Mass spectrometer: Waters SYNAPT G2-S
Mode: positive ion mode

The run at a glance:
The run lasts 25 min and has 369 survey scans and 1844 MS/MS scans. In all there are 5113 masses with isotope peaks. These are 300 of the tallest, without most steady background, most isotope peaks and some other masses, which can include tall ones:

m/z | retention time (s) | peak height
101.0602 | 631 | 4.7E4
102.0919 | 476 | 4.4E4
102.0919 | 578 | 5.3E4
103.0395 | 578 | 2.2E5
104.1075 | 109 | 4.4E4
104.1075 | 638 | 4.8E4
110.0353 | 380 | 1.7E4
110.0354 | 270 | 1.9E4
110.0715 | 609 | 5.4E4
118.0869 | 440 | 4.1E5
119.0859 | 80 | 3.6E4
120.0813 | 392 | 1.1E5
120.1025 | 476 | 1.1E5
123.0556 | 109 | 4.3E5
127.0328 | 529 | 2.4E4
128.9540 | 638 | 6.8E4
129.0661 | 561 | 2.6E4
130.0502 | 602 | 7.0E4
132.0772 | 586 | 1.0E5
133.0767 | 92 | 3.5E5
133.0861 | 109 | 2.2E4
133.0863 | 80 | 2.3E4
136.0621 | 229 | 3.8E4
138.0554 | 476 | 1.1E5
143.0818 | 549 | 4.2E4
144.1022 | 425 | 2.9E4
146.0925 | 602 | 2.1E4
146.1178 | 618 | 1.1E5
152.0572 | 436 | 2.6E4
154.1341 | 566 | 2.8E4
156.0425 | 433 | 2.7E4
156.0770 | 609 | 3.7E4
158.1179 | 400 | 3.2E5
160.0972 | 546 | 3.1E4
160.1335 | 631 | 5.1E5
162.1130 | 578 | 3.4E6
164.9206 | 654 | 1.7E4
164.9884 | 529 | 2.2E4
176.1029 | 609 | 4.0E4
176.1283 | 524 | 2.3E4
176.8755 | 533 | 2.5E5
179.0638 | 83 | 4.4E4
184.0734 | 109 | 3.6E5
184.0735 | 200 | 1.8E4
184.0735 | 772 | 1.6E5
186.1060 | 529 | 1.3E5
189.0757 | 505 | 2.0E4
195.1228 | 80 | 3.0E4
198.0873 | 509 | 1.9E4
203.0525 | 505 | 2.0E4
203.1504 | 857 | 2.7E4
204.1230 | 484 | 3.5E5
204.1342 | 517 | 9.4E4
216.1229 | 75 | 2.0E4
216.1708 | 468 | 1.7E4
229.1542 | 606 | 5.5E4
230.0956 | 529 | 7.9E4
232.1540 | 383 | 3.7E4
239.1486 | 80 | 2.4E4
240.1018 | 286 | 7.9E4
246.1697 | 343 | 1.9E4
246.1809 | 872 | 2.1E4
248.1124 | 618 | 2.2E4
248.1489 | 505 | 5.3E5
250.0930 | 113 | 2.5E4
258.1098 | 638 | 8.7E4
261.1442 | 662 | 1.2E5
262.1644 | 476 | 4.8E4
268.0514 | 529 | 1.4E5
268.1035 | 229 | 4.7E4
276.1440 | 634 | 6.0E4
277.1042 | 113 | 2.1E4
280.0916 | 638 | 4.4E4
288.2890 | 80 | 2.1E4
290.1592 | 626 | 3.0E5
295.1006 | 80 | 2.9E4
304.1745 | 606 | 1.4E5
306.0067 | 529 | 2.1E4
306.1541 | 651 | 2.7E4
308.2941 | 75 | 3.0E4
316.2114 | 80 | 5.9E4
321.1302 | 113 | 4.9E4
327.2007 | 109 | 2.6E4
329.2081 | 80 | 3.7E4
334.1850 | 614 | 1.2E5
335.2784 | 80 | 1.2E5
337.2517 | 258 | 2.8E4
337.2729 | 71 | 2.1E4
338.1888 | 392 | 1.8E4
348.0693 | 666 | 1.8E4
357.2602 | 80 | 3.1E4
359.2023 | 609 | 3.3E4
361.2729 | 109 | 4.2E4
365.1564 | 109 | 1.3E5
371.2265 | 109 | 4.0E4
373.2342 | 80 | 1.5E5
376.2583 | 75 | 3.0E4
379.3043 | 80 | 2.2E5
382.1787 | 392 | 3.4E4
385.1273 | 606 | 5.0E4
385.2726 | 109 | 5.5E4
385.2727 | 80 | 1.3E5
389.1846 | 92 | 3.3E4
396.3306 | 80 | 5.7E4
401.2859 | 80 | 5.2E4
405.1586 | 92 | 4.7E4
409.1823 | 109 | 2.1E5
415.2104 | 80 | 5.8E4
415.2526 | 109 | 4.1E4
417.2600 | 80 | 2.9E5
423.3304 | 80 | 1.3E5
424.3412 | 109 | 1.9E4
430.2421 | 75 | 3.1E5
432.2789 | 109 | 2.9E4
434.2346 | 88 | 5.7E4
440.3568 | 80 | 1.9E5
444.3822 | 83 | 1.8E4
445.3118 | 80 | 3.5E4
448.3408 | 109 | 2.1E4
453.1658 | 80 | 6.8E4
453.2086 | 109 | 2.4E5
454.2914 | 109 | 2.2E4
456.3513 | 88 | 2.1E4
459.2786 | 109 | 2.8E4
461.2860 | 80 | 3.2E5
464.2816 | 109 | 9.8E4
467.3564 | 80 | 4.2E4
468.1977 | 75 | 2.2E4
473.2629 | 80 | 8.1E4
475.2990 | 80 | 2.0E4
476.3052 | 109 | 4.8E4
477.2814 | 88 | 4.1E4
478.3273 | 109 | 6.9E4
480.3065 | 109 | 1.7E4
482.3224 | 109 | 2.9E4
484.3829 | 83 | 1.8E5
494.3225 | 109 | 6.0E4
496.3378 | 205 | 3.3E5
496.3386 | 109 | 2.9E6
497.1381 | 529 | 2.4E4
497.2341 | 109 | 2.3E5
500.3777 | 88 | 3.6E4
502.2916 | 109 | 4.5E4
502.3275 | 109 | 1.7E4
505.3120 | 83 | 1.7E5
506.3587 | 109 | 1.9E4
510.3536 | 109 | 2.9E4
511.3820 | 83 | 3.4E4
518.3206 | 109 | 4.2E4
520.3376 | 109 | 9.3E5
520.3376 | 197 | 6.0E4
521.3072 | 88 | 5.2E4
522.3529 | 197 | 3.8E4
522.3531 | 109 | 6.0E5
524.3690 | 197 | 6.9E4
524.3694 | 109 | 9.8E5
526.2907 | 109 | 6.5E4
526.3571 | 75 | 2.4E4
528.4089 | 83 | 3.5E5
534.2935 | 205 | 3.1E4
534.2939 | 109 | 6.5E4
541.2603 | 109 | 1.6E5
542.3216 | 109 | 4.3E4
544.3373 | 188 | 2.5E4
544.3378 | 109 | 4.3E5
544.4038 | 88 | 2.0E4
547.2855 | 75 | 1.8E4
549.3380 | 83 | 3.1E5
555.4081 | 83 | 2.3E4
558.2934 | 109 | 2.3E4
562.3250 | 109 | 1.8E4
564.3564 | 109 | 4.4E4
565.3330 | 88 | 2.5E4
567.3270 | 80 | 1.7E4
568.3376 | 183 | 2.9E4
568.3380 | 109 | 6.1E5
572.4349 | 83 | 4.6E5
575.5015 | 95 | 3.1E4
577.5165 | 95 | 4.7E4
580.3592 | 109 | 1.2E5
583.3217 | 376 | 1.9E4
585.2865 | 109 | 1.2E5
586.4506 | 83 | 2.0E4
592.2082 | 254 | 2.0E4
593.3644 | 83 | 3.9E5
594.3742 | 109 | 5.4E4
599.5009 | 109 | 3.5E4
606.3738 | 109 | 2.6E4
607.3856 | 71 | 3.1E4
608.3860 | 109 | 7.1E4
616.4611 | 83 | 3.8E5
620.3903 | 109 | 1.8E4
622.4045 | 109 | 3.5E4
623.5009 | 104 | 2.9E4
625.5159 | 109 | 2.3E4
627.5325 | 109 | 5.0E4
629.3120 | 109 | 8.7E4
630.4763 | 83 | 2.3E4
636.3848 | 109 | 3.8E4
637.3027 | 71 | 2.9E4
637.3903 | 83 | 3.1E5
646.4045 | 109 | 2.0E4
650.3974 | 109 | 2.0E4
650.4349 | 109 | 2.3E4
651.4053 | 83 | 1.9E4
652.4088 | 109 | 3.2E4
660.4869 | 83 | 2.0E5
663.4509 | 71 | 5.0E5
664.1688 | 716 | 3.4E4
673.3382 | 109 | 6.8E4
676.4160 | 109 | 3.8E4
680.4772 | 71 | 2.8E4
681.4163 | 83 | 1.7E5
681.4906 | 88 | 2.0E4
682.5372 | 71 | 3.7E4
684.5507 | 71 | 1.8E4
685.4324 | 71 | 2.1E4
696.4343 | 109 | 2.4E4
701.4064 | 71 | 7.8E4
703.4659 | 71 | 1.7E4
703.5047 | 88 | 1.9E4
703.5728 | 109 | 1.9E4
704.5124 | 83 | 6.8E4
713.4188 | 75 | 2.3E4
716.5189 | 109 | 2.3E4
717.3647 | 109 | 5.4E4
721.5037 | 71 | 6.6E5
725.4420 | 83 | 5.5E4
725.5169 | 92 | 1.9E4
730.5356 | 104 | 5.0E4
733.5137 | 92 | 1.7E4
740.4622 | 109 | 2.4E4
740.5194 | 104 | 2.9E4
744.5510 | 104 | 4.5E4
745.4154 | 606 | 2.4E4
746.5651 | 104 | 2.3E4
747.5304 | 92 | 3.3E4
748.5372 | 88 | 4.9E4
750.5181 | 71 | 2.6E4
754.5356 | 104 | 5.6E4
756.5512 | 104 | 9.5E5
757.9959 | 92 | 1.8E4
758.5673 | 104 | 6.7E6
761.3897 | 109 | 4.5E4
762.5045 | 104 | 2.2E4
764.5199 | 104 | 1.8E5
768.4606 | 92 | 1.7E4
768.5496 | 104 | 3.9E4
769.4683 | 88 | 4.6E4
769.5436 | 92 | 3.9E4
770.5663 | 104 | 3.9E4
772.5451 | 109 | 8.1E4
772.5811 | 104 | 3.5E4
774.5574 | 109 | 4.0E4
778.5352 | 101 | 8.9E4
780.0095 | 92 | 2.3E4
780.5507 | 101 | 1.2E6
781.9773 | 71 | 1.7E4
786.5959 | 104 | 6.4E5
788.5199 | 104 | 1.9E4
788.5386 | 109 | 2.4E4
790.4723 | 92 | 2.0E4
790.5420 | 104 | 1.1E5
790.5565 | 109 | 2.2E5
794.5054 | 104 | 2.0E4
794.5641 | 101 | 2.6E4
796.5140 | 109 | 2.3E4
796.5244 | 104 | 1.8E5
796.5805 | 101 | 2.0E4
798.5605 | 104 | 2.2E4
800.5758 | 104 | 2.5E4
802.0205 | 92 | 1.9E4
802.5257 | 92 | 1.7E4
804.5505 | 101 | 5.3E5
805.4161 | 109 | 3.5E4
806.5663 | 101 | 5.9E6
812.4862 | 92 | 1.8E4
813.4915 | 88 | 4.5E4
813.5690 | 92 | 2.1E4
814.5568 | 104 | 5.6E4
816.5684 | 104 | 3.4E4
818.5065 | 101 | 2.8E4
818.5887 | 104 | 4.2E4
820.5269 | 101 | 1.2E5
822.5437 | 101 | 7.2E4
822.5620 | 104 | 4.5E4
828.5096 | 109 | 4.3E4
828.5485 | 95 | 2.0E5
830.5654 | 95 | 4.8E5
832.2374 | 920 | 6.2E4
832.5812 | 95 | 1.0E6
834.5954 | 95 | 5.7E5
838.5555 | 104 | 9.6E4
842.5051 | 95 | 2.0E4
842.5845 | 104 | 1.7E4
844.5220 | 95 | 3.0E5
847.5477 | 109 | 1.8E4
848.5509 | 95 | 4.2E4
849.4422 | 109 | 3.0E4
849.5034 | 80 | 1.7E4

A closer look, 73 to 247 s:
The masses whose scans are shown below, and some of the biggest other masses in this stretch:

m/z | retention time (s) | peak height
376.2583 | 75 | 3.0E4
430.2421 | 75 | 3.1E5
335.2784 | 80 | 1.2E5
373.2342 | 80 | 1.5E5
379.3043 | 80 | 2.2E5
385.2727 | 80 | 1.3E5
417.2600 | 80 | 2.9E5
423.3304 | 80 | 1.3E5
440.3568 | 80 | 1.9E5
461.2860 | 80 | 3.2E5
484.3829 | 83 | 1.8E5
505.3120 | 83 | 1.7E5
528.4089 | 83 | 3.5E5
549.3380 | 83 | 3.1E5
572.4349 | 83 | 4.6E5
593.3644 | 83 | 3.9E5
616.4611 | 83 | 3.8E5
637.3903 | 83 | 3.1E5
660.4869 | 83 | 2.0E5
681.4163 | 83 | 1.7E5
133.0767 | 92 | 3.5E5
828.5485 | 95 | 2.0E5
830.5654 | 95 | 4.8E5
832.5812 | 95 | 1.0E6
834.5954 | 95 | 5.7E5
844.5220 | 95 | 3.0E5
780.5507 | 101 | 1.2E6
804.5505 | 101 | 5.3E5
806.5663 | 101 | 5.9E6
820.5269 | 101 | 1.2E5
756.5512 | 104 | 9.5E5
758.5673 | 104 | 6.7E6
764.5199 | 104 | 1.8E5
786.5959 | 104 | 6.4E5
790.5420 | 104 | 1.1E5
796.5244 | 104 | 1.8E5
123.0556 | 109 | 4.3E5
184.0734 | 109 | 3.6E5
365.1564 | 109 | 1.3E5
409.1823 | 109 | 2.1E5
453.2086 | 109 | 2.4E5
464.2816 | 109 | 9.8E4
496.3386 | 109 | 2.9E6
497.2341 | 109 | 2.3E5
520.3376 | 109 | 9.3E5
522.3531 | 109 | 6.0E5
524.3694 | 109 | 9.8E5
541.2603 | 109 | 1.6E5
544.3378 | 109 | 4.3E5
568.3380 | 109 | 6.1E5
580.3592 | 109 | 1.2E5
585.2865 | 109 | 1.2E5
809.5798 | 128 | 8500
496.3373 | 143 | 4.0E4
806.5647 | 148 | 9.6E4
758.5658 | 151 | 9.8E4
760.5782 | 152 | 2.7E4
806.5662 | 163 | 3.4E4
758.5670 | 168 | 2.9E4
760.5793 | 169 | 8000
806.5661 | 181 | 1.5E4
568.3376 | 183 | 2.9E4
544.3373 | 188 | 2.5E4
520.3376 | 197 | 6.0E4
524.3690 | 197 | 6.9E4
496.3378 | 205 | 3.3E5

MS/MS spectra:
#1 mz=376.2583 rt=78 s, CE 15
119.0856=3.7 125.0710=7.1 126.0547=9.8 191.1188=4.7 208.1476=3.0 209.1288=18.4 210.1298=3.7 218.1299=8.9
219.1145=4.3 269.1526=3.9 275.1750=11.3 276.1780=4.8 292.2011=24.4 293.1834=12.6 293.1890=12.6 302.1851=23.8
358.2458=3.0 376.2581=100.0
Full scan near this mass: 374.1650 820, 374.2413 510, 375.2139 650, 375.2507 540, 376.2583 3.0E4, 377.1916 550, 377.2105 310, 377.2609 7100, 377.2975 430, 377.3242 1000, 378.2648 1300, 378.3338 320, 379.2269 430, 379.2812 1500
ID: Likely formula C21H33N3O3 ([M+H]+, ion C21H34N3O3+). Likely class: Benzene and substituted derivatives.
Fragment ions: 376.2581 precursor | 302.1851 C17H24N3O2+ (C4H10O lost) | 292.2011 C16H26N3O2+ (C5H8O lost) | 275.1750 C16H23N2O2+ (C5H11NO lost) | 269.1526 C18H21O2+ | 219.1145 C12H15N2O2+ (C9H19NO lost) | 218.1299 C12H16N3O+ (C9H18O2 lost) | 209.1288 C11H17N2O2+ (C10H17NO lost) | 191.1188 C11H15N2O+ (C10H19NO2 lost) | 126.0547 C6H8NO2+ | 125.0710 C6H9N2O+ | 119.0856 C9H11+
Structure candidates for C21H33N3O3 [M+H]+, most likely first: 59% CC(C)(C)C(=O)Nc1cc(NC(=O)C(C)(C)C)cc(NC(=O)C(C)(C)C)c1 | 41% not listed

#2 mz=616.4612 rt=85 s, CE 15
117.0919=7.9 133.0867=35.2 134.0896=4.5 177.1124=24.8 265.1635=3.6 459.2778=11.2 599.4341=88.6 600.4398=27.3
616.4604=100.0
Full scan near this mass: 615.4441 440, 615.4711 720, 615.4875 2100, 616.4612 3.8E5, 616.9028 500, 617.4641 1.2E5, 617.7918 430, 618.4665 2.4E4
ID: Likely formula C30H62O11 ([M+NH4]+, ion C30H66NO11+). Likely class: Organooxygen compounds.
Fragment ions: 616.4604 precursor | 599.4341 C30H63O11+ (NH3 lost) | 459.2778 C20H43O11+ (C10H23N lost) | 265.1635 C12H25O6+ | 177.1124 C8H17O4+ | 133.0867 C6H13O3+ | 117.0919 C6H13O2+
Structure candidates for C30H62O11 [M+NH4]+, most likely first: 52% CCCCCCCCCCOCCOCCOCCOCCOCCOCCOCCOCCOCCOCCO | 48% not listed

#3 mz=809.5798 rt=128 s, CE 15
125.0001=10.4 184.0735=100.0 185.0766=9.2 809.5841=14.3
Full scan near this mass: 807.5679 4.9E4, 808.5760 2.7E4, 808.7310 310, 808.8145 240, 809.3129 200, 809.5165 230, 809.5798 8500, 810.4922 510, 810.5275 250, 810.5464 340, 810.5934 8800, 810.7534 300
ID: Ion formula probably C45H82N2O8P+. This ion alone may not settle the call.
Fragment ions: 809.5841 precursor | 184.0735 C5H15NO4P+ | 125.0001 C2H6O4P+

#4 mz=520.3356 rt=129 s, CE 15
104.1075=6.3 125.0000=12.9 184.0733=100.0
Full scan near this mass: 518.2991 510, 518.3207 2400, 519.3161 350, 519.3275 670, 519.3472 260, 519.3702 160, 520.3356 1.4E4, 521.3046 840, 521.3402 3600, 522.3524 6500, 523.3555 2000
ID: lysophosphatidylcholine; LPC 18:2; C26H50NO7P; [M+H]+. Double-bond position and branching are not determined.
Fragment ions: 184.0733 C5H15NO4P+ | 125.0000 C2H6O4P+ | 104.1075 C5H14NO+

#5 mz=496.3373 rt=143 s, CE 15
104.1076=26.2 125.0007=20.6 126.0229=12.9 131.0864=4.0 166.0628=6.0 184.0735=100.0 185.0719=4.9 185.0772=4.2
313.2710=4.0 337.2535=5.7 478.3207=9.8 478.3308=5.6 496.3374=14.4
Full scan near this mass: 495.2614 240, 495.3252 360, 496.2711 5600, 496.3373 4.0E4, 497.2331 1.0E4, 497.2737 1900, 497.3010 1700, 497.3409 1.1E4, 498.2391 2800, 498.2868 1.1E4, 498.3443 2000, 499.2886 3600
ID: Level 3: LPC 16:0 | C24H50NO7P | [M+H]+. Branching and the place of the chain on the backbone are not determined.
Fragment ions: 496.3374 precursor | 478.3308 C24H49NO6P+ (H2O lost) | 184.0735 C5H15NO4P+ | 166.0628 C5H13NO3P+ | 131.0864 C10H11+ | 125.0007 C2H6O4P+ | 104.1076 C5H14NO+

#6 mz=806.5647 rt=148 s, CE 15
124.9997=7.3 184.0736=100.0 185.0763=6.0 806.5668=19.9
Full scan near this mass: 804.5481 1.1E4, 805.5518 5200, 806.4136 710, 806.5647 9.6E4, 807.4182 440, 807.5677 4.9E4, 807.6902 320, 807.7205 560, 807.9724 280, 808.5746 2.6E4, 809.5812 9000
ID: Likely formula C46H80NO8P ([M+H]+, ion C46H81NO8P+).
Fragment ions: 806.5668 precursor | 184.0736 C5H15NO4P+ | 124.9997 C2H6O4P+

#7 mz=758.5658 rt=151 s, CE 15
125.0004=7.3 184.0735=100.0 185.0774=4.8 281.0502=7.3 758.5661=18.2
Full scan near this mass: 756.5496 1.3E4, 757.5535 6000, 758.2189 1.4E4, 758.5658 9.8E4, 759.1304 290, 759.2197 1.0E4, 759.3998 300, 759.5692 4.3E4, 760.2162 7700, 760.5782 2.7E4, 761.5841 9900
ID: [M+H]+ of PC 34:2, C42H80NO8P (rule-based lipid annotation).
Fragment ions: 758.5661 precursor | 184.0735 C5H15NO4P+ | 125.0004 C2H6O4P+

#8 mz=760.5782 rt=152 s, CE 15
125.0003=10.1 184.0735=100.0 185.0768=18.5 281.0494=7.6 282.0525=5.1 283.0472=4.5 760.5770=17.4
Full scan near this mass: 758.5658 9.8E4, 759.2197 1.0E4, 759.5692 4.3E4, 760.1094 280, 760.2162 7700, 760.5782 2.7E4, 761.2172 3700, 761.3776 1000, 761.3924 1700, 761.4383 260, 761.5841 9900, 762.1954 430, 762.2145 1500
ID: PC 34:1, C42H82NO8P, [M+H]+; phosphatidylcholine by its class-specific fragments.
Fragment ions: 760.5770 precursor | 184.0735 C5H15NO4P+ | 125.0003 C2H6O4P+

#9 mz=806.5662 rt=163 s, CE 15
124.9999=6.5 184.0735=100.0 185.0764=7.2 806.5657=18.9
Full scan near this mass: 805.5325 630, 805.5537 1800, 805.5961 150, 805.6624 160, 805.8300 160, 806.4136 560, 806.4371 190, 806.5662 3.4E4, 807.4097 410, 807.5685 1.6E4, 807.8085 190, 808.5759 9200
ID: Likely formula C46H80NO8P ([M+H]+, ion C46H81NO8P+).
Fragment ions: 806.5657 precursor | 184.0735 C5H15NO4P+ | 124.9999 C2H6O4P+

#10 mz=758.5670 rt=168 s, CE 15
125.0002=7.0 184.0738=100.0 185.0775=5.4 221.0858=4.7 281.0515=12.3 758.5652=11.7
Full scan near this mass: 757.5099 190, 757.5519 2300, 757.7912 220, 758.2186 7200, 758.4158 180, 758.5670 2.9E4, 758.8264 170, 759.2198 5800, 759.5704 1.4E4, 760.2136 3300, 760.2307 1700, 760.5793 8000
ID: [M+H]+ of PC 34:2, C42H80NO8P (rule-based lipid annotation). Sum composition; the individual chains are not resolved.
Fragment ions: 758.5652 precursor | 184.0738 C5H15NO4P+ | 125.0002 C2H6O4P+

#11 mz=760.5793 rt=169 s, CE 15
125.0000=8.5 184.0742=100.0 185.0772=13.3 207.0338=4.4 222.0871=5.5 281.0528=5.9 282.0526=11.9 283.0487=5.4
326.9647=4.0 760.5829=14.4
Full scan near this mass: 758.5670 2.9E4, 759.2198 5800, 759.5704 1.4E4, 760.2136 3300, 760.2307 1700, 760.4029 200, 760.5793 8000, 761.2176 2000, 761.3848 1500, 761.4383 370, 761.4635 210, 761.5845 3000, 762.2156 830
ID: Lipid PC 34:1 (C42H82NO8P, [M+H]+); chains and positions are not fixed.
Fragment ions: 760.5829 precursor | 184.0742 C5H15NO4P+ | 125.0000 C2H6O4P+

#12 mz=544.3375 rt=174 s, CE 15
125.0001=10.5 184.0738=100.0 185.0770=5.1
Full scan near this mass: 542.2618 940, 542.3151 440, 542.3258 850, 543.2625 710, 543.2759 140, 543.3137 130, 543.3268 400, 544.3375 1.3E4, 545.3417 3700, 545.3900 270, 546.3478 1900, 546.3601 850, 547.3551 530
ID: Likely formula C28H50NO7P ([M+H]+, ion C28H51NO7P+). Likely class: Glycerophospholipids.
Fragment ions: 184.0738 C5H15NO4P+ | 125.0001 C2H6O4P+

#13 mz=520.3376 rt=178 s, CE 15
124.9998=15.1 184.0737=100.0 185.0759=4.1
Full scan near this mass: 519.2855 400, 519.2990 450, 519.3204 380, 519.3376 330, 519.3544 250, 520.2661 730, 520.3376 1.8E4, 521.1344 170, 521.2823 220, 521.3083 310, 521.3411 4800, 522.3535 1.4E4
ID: Level 3: LPC 18:2 | C26H50NO7P | [M+H]+. Double-bond position and branching are not determined.
Fragment ions: 184.0737 C5H15NO4P+ | 124.9998 C2H6O4P+

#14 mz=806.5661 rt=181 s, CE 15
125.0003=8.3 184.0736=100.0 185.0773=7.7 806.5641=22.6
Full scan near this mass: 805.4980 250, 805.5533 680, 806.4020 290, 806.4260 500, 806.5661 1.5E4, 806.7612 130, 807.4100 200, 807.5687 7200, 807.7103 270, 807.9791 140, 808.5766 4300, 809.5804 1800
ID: phosphatidylcholine; PC 38:6; C46H80NO8P; [M+H]+.
Fragment ions: 806.5641 precursor | 184.0736 C5H15NO4P+ | 125.0003 C2H6O4P+

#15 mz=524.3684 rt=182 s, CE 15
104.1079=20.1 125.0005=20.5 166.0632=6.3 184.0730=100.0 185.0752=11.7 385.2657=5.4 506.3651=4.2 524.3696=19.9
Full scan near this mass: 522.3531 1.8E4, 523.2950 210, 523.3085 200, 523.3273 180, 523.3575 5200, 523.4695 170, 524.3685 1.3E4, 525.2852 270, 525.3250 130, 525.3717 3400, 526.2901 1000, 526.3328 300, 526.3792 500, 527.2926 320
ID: Lipid: LPC 18:0 (C26H54NO7P, [M+H]+).
Fragment ions: 524.3696 precursor | 184.0730 C5H15NO4P+ | 166.0632 C5H13NO3P+ | 125.0005 C2H6O4P+ | 104.1079 C5H14NO+

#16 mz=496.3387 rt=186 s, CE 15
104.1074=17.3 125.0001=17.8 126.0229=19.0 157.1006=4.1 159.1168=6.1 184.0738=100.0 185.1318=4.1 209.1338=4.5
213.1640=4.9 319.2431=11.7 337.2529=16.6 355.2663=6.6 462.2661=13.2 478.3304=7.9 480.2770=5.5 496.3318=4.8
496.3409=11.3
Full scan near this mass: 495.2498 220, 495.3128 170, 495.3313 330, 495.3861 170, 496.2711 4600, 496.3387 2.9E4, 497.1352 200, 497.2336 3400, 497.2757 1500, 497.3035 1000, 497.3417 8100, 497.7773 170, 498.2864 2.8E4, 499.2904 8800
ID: Lipid: LPC 16:0 (C24H50NO7P, [M+H]+).
Fragment ions: 496.3409 precursor | 478.3304 C24H49NO6P+ (H2O lost) | 337.2529 C17H38O4P+ (C7H13NO3 lost) | 213.1640 C16H21+ | 209.1338 C16H17+ | 185.1318 C14H17+ | 184.0738 C5H15NO4P+ | 159.1168 C12H15+ | 157.1006 C12H13+ | 125.0001 C2H6O4P+ | 104.1074 C5H14NO+

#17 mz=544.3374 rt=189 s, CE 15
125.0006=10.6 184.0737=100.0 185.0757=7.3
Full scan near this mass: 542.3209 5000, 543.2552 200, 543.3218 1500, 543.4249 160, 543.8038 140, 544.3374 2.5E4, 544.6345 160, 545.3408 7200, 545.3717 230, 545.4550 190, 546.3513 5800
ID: Likely formula C28H50NO7P ([M+H]+, ion C28H51NO7P+). Likely class: Glycerophospholipids.
Fragment ions: 184.0737 C5H15NO4P+ | 125.0006 C2H6O4P+

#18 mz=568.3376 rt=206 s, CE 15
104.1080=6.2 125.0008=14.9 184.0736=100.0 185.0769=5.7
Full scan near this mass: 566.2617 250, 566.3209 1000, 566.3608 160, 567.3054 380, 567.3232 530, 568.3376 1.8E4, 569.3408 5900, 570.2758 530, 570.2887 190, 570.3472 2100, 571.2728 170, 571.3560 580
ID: [M+H]+ of LPC 22:6, C30H50NO7P (rule-based lipid annotation). Double-bond position and branching are not determined.
Fragment ions: 184.0736 C5H15NO4P+ | 125.0008 C2H6O4P+ | 104.1080 C5H14NO+

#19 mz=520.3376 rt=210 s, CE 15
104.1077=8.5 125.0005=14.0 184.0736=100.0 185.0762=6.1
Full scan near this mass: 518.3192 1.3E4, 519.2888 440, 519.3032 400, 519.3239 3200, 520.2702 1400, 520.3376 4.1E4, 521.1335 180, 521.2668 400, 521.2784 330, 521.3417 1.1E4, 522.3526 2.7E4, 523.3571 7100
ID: [M+H]+ of LPC 18:2, C26H50NO7P (rule-based lipid annotation).
Fragment ions: 184.0736 C5H15NO4P+ | 125.0005 C2H6O4P+ | 104.1077 C5H14NO+

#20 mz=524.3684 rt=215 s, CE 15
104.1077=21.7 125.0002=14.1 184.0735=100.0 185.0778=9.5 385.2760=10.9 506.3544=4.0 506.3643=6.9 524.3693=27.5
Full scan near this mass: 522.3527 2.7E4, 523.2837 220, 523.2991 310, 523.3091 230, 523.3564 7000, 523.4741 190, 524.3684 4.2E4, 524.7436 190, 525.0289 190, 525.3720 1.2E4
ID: lysophosphatidylcholine; LPC 18:0; C26H54NO7P; [M+H]+.
Fragment ions: 524.3693 precursor | 506.3643 C26H53NO6P+ (H2O lost) | 184.0735 C5H15NO4P+ | 125.0002 C2H6O4P+ | 104.1077 C5H14NO+

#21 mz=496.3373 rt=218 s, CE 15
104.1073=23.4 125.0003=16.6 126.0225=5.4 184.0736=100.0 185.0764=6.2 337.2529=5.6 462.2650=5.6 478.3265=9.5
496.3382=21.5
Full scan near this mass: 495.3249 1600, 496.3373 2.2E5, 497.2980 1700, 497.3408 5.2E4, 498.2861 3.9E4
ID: LPC 16:0, C24H50NO7P, [M+H]+; lysophosphatidylcholine by its class-specific fragments. The spectrum gives chain length, not branching or attachment site.
Fragment ions: 496.3382 precursor | 478.3265 C24H49NO6P+ (H2O lost) | 337.2529 C17H38O4P+ (C7H13NO3 lost) | 184.0736 C5H15NO4P+ | 125.0003 C2H6O4P+ | 104.1073 C5H14NO+

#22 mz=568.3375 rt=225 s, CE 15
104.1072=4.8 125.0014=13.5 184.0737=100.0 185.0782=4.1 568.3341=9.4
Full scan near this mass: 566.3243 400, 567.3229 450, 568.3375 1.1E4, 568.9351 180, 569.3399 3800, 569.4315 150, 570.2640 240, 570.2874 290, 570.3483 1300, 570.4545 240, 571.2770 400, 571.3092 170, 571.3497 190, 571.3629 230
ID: LPC 22:6, C30H50NO7P, [M+H]+; lysophosphatidylcholine by its class-specific fragments. The chain is known only by its carbons and double bonds.
Fragment ions: 568.3341 precursor | 184.0737 C5H15NO4P+ | 104.1072 C5H14NO+

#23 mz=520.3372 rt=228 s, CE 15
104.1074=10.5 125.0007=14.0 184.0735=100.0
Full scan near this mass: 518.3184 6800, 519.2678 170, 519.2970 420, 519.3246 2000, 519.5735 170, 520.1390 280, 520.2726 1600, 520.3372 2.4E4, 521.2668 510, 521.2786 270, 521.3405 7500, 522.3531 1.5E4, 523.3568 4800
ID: [M+H]+ of LPC 18:2, C26H50NO7P (rule-based lipid annotation).
Fragment ions: 184.0735 C5H15NO4P+ | 125.0007 C2H6O4P+ | 104.1074 C5H14NO+

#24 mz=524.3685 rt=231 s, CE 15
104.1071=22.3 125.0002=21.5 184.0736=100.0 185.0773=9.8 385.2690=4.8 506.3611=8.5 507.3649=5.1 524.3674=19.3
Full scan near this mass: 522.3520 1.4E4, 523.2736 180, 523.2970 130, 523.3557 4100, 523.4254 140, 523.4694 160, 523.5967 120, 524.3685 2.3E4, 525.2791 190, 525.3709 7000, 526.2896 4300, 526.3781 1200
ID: Level 3: LPC 18:0 | C26H54NO7P | [M+H]+. Branching and the place of the chain on the backbone are not determined.
Fragment ions: 524.3674 precursor | 506.3611 C26H53NO6P+ (H2O lost) | 385.2690 C18H42O6P+ (C8H13NO lost) | 184.0736 C5H15NO4P+ | 125.0002 C2H6O4P+ | 104.1071 C5H14NO+

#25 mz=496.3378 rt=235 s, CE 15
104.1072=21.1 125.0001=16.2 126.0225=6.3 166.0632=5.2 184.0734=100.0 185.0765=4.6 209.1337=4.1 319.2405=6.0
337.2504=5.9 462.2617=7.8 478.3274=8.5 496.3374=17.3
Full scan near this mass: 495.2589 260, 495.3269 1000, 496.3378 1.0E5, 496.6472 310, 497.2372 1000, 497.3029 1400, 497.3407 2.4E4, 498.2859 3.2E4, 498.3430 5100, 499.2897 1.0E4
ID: Fragments are those of a lysophosphatidylcholine. Mass fits LPC 16:0, C24H50NO7P, as [M+H]+.
Fragment ions: 496.3374 precursor | 478.3274 C24H49NO6P+ (H2O lost) | 337.2504 C17H38O4P+ (C7H13NO3 lost) | 319.2405 C17H36O3P+ (C7H15NO4 lost) | 209.1337 C16H17+ | 184.0734 C5H15NO4P+ | 166.0632 C5H13NO3P+ | 125.0001 C2H6O4P+ | 104.1072 C5H14NO+

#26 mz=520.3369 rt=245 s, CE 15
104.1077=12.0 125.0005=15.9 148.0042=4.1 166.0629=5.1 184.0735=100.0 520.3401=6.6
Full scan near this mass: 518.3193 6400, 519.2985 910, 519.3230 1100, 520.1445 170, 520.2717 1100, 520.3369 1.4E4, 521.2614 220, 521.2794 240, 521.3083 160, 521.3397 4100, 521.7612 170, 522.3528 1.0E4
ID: Lipid: LPC 18:2 (C26H50NO7P, [M+H]+). Double-bond position and branching are not determined.
Fragment ions: 520.3401 precursor | 184.0735 C5H15NO4P+ | 166.0629 C5H13NO3P+ | 125.0005 C2H6O4P+ | 104.1077 C5H14NO+

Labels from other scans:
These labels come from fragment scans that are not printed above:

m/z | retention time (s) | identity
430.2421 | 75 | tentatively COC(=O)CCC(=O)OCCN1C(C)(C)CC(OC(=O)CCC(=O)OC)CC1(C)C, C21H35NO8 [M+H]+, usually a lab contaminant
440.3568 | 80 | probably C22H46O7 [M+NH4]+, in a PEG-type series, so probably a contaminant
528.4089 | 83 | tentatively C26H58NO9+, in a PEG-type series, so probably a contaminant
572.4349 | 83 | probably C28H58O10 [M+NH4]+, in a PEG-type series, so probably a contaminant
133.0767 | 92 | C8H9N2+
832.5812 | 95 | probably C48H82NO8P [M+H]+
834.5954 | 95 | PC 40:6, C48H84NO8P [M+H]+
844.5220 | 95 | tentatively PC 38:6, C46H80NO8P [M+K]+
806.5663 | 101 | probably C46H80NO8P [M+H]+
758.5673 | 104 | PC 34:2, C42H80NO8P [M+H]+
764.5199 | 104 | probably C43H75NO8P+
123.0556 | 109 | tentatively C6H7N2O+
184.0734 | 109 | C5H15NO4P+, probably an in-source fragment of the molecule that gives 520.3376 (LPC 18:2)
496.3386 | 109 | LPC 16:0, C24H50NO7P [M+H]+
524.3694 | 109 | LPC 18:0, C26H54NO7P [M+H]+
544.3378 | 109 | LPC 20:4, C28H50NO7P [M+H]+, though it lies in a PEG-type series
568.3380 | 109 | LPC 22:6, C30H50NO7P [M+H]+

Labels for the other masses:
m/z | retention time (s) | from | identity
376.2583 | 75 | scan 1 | probably C21H33N3O3 [M+H]+
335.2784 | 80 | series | probably an ethoxylated polymer, in a series with steps of C2H4O
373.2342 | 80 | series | probably an ethoxylated polymer, in a series with steps of C2H4O
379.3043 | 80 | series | probably an ethoxylated polymer, in a series with steps of C2H4O
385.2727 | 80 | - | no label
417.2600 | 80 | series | probably an ethoxylated polymer, in a series with steps of C2H4O
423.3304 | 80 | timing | probably [M+H]+ of the molecule that gives 440.3568 (C22H46O7), in a PEG-type series, so probably a contaminant
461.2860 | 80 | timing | probably [M+K]+ of the molecule that gives 440.3568 (C22H46O7), in a PEG-type series, so probably a contaminant
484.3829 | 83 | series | probably an ethoxylated polymer, in a series with steps of C2H4O
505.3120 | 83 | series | probably an ethoxylated polymer, in a series with steps of C2H4O
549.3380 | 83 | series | probably an ethoxylated polymer, in a series with steps of C2H4O
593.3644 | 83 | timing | probably [M+K]+ of the molecule that gives 572.4349 (C28H58O10), in a PEG-type series, so probably a contaminant
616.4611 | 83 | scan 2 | probably C30H62O11 [M+NH4]+, in a PEG-type series, so probably a contaminant
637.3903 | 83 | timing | probably [M+K]+ of the molecule that gives 616.4611 (C30H62O11), in a PEG-type series, so probably a contaminant
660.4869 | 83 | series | probably an ethoxylated polymer, in a series with steps of C2H4O
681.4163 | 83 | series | probably an ethoxylated polymer, in a series with steps of C2H4O
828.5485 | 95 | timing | probably [M+Na]+ of the molecule that gives 844.5220 (tentatively PC 38:6)
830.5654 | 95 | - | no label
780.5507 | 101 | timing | probably [M+Na]+ of the molecule that gives 758.5673 (PC 34:2)
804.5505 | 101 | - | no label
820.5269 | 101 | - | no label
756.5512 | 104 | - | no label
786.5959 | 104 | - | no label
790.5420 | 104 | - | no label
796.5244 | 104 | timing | probably [M+K]+ of the molecule that gives 758.5673 (PC 34:2)
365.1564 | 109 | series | probably an ethoxylated polymer, in a series with steps of C2H4O
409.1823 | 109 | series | probably an ethoxylated polymer, in a series with steps of C2H4O
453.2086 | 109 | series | probably an ethoxylated polymer, in a series with steps of C2H4O
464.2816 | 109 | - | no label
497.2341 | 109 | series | probably an ethoxylated polymer, in a series with steps of C2H4O
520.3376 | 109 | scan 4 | LPC 18:2, C26H50NO7P [M+H]+
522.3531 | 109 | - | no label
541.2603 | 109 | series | probably an ethoxylated polymer, in a series with steps of C2H4O
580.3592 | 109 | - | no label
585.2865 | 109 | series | probably an ethoxylated polymer, in a series with steps of C2H4O
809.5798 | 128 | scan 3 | tentatively C45H82N2O8P+
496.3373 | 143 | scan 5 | LPC 16:0, C24H50NO7P [M+H]+
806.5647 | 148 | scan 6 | probably C46H80NO8P [M+H]+
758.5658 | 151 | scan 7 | PC 34:2, C42H80NO8P [M+H]+
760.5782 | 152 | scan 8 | PC 34:1, C42H82NO8P [M+H]+
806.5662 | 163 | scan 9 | probably C46H80NO8P [M+H]+
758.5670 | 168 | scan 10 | PC 34:2, C42H80NO8P [M+H]+
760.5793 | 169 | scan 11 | PC 34:1, C42H82NO8P [M+H]+
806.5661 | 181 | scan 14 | PC 38:6, C46H80NO8P [M+H]+
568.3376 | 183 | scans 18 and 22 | LPC 22:6, C30H50NO7P [M+H]+
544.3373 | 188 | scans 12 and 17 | probably C28H50NO7P [M+H]+
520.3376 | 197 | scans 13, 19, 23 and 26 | LPC 18:2, C26H50NO7P [M+H]+
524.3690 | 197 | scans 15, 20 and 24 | LPC 18:0, C26H54NO7P [M+H]+
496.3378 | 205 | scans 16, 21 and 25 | LPC 16:0, C24H50NO7P [M+H]+

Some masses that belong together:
- At 80 s, 3 masses probably come from one molecule, C22H46O7, in a PEG-type series, so probably a contaminant: 440.3568 [M+NH4]+, 423.3304 [M+H]+ and 461.2860 [M+K]+.
- At 83 s, 2 masses probably come from one molecule, C30H62O11, in a PEG-type series, so probably a contaminant: 616.4611 [M+NH4]+ and 637.3903 [M+K]+.
- At 83 s, 2 masses probably come from one molecule, C28H58O10, in a PEG-type series, so probably a contaminant: 572.4349 [M+NH4]+ and 593.3644 [M+K]+.
- At 95 s, 2 masses probably come from one molecule, tentatively PC 38:6 (C46H80NO8P): 844.5220 [M+K]+ and 828.5485 [M+Na]+.
- At 104 s, 3 masses probably come from one molecule, PC 34:2 (C42H80NO8P): 758.5673 [M+H]+, 780.5507 [M+Na]+ and 796.5244 [M+K]+.
- At 109 s, 2 masses probably come from one molecule, LPC 18:2 (C26H50NO7P): 520.3376 [M+H]+ and 184.0734 fragment.